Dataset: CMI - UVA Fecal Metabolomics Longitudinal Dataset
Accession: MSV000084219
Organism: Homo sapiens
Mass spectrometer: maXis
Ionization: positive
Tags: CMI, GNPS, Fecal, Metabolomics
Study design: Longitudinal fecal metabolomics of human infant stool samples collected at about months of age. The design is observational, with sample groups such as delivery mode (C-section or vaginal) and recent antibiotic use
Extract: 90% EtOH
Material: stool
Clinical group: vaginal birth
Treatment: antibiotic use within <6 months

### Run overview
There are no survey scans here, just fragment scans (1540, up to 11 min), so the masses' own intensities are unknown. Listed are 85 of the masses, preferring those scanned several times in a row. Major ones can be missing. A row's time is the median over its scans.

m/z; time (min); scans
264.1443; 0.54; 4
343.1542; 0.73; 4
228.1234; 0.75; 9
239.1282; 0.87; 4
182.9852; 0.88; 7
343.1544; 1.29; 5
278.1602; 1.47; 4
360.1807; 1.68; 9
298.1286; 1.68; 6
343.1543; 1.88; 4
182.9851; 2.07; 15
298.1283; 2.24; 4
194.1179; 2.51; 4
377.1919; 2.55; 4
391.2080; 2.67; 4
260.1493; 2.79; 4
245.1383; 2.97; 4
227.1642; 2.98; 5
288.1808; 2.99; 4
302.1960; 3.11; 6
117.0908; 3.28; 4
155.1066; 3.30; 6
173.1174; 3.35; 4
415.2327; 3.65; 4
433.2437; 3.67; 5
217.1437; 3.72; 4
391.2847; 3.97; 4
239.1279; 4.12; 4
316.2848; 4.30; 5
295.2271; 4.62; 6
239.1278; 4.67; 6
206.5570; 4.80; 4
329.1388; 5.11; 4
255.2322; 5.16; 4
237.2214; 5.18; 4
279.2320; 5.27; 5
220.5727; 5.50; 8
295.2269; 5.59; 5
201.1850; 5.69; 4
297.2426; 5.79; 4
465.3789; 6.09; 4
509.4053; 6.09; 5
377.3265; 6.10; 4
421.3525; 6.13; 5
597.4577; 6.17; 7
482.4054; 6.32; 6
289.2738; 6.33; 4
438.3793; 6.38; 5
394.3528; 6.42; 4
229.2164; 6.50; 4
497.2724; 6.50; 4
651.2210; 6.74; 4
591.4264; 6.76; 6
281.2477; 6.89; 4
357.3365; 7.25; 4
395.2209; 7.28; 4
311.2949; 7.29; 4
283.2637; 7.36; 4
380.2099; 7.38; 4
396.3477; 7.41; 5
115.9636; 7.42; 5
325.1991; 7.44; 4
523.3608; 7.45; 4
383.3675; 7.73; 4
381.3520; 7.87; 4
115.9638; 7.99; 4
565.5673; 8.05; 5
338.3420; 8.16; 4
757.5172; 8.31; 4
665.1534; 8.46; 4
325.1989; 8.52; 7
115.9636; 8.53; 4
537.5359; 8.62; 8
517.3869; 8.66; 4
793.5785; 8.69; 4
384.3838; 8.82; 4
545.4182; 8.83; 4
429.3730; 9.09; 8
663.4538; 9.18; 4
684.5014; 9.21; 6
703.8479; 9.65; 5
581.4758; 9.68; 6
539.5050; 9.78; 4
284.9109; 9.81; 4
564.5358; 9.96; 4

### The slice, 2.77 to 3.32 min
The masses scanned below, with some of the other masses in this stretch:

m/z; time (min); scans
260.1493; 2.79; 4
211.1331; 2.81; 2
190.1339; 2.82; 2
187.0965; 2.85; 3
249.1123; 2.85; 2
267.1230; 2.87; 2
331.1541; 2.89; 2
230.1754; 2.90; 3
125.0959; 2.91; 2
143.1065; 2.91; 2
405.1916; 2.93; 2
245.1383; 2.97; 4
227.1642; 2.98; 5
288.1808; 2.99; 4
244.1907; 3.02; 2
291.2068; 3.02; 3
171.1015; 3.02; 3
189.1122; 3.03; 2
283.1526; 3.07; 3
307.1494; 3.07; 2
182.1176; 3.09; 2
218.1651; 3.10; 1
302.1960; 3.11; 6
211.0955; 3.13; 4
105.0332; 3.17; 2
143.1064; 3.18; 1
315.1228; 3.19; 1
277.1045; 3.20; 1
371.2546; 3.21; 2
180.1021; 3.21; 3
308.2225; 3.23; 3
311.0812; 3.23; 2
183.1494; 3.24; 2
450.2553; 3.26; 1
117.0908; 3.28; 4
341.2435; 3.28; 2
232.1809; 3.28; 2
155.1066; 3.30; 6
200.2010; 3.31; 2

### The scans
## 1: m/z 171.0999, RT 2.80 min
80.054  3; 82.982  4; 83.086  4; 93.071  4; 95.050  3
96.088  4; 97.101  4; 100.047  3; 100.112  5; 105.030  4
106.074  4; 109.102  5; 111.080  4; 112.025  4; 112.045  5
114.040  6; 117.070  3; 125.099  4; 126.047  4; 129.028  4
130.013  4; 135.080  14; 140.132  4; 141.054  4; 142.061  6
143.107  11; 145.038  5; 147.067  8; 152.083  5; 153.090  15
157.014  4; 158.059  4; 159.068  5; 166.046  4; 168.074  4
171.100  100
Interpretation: Mass differences fit H2O to 153.090, C3H9N to 112.025. By mass alone: 143.107 C8H15O2+, 142.061 C5H8N3O2+, 141.054 C7H9O3+, 111.080 C7H11O+, 97.101 C7H13+, 83.086 C6H11+.

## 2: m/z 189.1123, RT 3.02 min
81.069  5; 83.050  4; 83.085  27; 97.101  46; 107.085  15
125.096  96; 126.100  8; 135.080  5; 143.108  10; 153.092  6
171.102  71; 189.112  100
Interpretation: C9H16O4, seen as [M+H]+. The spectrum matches Azelaic acid, O=C(O)CCCCCCCC(=O)O (MSI level 2). (Lipids and lipid-like molecules > Fatty Acyls).
Peak assignments: 189.112 precursor; 171.102 C9H15O3+ loss of H2O; 153.092 C9H13O2+ loss of 2 H2O; 135.080 C9H11O+ loss of 3 H2O; 125.096 C8H13O+ loss of CH2O2 + H2O; 107.085 C8H11+; 97.101 C7H13+ loss of C2H4O4; 83.085 C6H11+

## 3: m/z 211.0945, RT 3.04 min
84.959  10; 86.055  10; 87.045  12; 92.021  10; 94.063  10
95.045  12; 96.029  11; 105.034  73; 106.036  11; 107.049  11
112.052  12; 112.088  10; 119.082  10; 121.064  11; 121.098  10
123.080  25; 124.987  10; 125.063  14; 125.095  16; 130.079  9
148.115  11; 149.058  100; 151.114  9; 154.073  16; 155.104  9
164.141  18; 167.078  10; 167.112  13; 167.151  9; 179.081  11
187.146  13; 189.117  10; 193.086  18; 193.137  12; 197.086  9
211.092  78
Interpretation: Mass differences fit C3H2O3 to 125.095. By mass alone: 123.080 C8H11O+, 107.049 C7H7O+.

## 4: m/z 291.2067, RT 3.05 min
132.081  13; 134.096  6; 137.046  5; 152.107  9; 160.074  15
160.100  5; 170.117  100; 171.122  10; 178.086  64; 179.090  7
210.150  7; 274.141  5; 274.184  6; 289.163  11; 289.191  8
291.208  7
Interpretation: Ion formula probably C17H27N2O2+.
Peak assignments: 291.208 precursor; 178.086 C10H12NO2+; 170.117 C9H16NO2+; 152.107 C9H14NO+; 134.096 C9H12N+; 132.081 C9H10N+

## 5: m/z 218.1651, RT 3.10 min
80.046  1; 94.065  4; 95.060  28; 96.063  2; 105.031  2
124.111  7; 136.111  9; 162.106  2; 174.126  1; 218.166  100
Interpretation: Ion formula probably C13H20N3+.
Peak assignments: 218.166 precursor; 136.111 C9H14N+ loss of C4H6N2; 124.111 C8H14N+ loss of C5H6N2; 95.060 C5H7N2+; 94.065 C6H8N+

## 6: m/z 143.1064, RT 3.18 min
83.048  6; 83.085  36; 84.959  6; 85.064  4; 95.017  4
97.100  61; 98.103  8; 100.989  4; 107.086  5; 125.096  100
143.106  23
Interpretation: Ion formula C8H15O2+; adduct and structure open. A better scan would help confirm this.
Possible structures for C8H14O2 [M+H]+ (probability): 3-Hexenyl acetate, CCC=CCCOC(C)=O, p=21%; CCCC1CCCC(=O)O1, p=12%; Cyclohexyl acetate, CC(=O)OC1CCCCC1, p=11%; Cyclohexylacetic acid, O=C(O)CC1CCCCC1, p=6%; gamma-Octanolactone, CCCCC1CCC(=O)O1, p=5%; something else, p=45%
Peak assignments: 143.106 precursor; 125.096 C8H13O+ loss of H2O; 107.086 C8H11+ loss of 2 H2O; 85.064 C5H9O+ loss of C3H6O; 83.085 C6H11+ loss of C2H4O2

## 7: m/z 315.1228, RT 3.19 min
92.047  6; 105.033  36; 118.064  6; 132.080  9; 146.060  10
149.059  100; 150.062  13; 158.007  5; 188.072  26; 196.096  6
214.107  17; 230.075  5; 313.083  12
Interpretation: Tentatively Diethylene glycol dibenzoate, O=C(OCCOCCOC(=O)c1ccccc1)c1ccccc1 or a related isomer (C18H18O5, [M+H]+).
Possible structures for C18H18O5 [M+H]+ (probability): Diethylene glycol dibenzoate, O=C(OCCOCCOC(=O)c1ccccc1)c1ccccc1, p=44%; something else, p=56%
Peak assignments: 149.059 C9H9O2+; 105.033 C7H5O+

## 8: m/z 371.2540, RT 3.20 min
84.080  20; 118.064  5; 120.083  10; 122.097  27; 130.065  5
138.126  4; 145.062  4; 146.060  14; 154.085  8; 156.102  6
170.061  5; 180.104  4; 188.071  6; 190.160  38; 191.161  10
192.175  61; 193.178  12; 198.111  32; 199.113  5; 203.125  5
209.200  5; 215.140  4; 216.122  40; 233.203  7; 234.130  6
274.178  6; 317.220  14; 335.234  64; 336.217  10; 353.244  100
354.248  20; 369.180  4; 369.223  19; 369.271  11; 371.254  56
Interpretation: C19H35N2O5+; most likely C19H34N2O5 as [M+H]+. No structure assigned.
Peak assignments: 371.254 precursor; 353.244 C19H33N2O4+ loss of H2O; 336.217 C19H30NO4+ loss of H2O + NH3; 216.122 C10H18NO4+; 209.200 C13H25N2+; 198.111 C10H16NO3+; 192.175 C13H22N+; 188.071 C11H10NO2+; 156.102 C8H14NO2+; 154.085 C8H12NO2+; 146.060 C9H8NO+; 130.065 C9H8N+; 122.097 C8H12N+; 118.064 C8H8N+; 84.080 C5H10N+

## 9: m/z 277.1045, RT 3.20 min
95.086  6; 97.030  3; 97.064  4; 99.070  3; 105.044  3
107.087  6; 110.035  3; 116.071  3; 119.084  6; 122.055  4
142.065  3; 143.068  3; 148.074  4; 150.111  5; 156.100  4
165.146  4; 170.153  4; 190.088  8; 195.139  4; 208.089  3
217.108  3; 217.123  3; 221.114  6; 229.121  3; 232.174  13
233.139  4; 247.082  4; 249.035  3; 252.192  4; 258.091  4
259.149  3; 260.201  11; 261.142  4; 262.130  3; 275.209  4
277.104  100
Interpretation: Ion formula probably C13H18NaO5+. Another ion of the same compound would help confirm this.

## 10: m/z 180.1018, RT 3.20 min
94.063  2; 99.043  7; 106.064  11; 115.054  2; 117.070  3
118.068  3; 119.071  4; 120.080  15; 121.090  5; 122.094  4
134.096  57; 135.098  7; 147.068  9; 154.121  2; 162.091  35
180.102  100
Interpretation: C10H14NO2+; most likely C10H13NO2 as [M+H]+. No structure assigned.
Peak assignments: 180.102 precursor; 162.091 C10H12NO+ loss of H2O; 147.068 C9H9NO+•; 134.096 C9H12N+ loss of CH2O2; 120.080 C8H10N+ loss of C2H4O2; 117.070 C9H9+ loss of CH5NO2; 115.054 C9H7+; 106.064 C7H8N+ loss of C3H6O2; 99.043 C5H7O2+ loss of C5H7N

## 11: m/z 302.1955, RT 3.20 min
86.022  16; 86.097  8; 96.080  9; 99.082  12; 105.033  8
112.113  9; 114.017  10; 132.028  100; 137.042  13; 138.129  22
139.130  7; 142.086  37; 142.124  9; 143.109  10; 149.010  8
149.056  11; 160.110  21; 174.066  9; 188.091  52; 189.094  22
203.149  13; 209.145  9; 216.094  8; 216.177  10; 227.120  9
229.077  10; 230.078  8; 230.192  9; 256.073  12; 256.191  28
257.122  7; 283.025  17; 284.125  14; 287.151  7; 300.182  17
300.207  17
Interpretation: Ion formula C15H28NO5+; adduct and structure open. A better scan would help confirm this.

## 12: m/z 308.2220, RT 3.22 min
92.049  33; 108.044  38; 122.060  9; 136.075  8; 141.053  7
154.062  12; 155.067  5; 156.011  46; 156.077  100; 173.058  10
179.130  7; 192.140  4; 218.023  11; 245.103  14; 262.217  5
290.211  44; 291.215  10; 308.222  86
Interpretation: C18H30NO3+; most likely C18H29NO3 as [M+H]+. No structure assigned.

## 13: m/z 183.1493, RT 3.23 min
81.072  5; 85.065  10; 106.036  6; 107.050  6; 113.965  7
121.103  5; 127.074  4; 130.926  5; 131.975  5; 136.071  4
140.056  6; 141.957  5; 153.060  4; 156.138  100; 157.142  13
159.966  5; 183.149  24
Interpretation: C10H19N2O+; most likely C10H18N2O as [M+H]+. No structure assigned. A better scan would help confirm this.
Peak assignments: 183.149 precursor; 156.138 C9H18NO+ loss of HCN; 85.065 C5H9O+ loss of C5H10N2

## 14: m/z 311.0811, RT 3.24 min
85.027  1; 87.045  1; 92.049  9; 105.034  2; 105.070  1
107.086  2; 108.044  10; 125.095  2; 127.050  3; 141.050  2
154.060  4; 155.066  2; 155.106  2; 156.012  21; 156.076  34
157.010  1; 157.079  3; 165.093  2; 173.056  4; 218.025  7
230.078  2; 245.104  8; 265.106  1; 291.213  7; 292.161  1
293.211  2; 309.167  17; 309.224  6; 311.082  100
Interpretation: [M+H]+ of C12H14N4O4S, probably Sulfadimethoxine, COc1cc(NS(=O)(=O)c2ccc(N)cc2)nc(OC)n1. Likely class: Benzene and substituted derivatives.
Possible structures for C12H14N4O4S [M+H]+ (probability): Sulfadimethoxine, COc1cc(NS(=O)(=O)c2ccc(N)cc2)nc(OC)n1, p=74%; sulphamoprine, COc1cc(OC)nc(NS(=O)(=O)c2ccc(N)cc2)n1, p=9%; Sulfadoxine, COc1ncnc(NS(=O)(=O)c2ccc(N)cc2)c1OC, p=5%; something else, p=12%
Peak assignments: 311.082 precursor; 218.025 C9H6N4OS+•; 173.056 C6H9N2O4+; 156.076 C6H10N3O2+; 155.106 C9H15O2+; 154.060 C6H8N3O2+; 127.050 C5H7N2O2+; 108.044 C6H6NO+; 107.086 C8H11+; 105.070 C8H9+; 105.034 C7H5O+; 92.049 C6H6N+

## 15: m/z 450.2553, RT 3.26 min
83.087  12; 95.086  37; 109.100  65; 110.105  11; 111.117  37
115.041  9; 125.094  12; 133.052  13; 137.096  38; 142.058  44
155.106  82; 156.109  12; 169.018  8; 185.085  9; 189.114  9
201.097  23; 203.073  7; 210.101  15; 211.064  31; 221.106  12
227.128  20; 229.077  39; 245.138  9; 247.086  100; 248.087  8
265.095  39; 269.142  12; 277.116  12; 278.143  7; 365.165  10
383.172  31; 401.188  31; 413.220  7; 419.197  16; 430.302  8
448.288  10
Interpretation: By mass alone: 137.096 C9H13O+, 111.117 C8H15+.

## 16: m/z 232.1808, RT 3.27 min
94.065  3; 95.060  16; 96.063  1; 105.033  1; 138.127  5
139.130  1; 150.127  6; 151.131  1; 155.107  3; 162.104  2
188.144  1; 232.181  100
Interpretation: C14H22N3+; most likely C14H21N3 as [M+H]+. No structure assigned.
Peak assignments: 232.181 precursor; 150.127 C10H16N+ loss of C4H6N2; 138.127 C9H16N+ loss of C5H6N2; 95.060 C5H7N2+; 94.065 C6H8N+

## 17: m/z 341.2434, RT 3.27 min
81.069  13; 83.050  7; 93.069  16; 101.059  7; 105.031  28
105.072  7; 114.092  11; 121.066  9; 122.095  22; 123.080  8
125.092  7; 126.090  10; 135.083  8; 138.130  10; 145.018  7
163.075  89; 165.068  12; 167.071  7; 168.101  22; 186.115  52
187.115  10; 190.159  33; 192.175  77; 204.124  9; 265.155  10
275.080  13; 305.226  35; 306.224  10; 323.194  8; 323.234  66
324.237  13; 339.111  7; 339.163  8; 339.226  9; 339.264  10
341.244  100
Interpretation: Ion formula probably C18H33N2O4+.
Peak assignments: 341.244 precursor; 192.175 C13H22N+; 190.159 C13H20N+; 186.115 C12H14N2+•; 168.101 C9H14NO2+; 167.071 C9H11O3+; 163.075 C10H11O2+; 126.090 C7H12NO+; 123.080 C8H11O+; 114.092 C6H12NO+; 101.059 C5H9O2+; 93.069 C7H9+; 83.050 C5H7O+; 81.069 C6H9+

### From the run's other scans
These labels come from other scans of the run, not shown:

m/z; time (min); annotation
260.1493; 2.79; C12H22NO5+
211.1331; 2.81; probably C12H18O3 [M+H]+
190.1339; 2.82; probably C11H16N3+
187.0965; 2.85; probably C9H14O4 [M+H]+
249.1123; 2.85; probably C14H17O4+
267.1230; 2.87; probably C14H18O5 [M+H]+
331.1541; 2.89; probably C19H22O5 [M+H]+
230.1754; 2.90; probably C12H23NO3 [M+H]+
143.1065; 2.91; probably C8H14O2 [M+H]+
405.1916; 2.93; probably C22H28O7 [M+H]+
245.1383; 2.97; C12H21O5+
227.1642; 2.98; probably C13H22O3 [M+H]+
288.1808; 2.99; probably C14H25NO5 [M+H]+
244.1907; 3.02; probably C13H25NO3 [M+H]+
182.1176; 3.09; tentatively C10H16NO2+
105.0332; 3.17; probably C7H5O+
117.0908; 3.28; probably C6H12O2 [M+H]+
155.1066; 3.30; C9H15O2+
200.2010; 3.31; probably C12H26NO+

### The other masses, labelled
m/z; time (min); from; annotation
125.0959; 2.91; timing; probably [M+H-H2O]+ of the molecule that gives 143.1065 (C8H14O2)
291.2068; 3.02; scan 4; tentatively C17H27N2O2+
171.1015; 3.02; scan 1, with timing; probably [M+H-H2O]+ of the molecule that gives 189.1122 (putatively Azelaic acid)
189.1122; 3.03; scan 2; putatively Azelaic acid, C9H16O4 [M+H]+
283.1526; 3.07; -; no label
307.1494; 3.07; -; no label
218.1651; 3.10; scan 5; tentatively C13H20N3+
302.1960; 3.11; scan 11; probably C15H28NO5+
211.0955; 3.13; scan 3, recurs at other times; no label (perhaps background, or a peak's tail)
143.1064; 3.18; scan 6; probably C8H15O2+
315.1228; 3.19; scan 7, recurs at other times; tentatively Diethylene glycol dibenzoate or an isomer, C18H18O5 [M+H]+, usually a lab contaminant (perhaps background, or a peak's tail)
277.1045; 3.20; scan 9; tentatively C13H18NaO5+
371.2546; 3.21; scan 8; probably C19H34N2O5 [M+H]+
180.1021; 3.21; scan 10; probably C10H13NO2 [M+H]+
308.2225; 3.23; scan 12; probably C18H29NO3 [M+H]+
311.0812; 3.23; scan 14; likely Sulfadimethoxine, C12H14N4O4S [M+H]+, often an added standard
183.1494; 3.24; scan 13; probably C10H18N2O [M+H]+
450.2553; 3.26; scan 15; no label
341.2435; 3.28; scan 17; tentatively C18H33N2O4+
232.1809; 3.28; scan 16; probably C14H21N3 [M+H]+

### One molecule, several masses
- At 2.91 min, 2 masses probably come from one molecule, C8H14O2: 143.1065 [M+H]+ and 125.0959 [M+H-H2O]+.
- At 3.03 min, 2 masses probably come from one molecule, putatively Azelaic acid (C9H16O4): 189.1122 [M+H]+ and 171.1015 [M+H-H2O]+.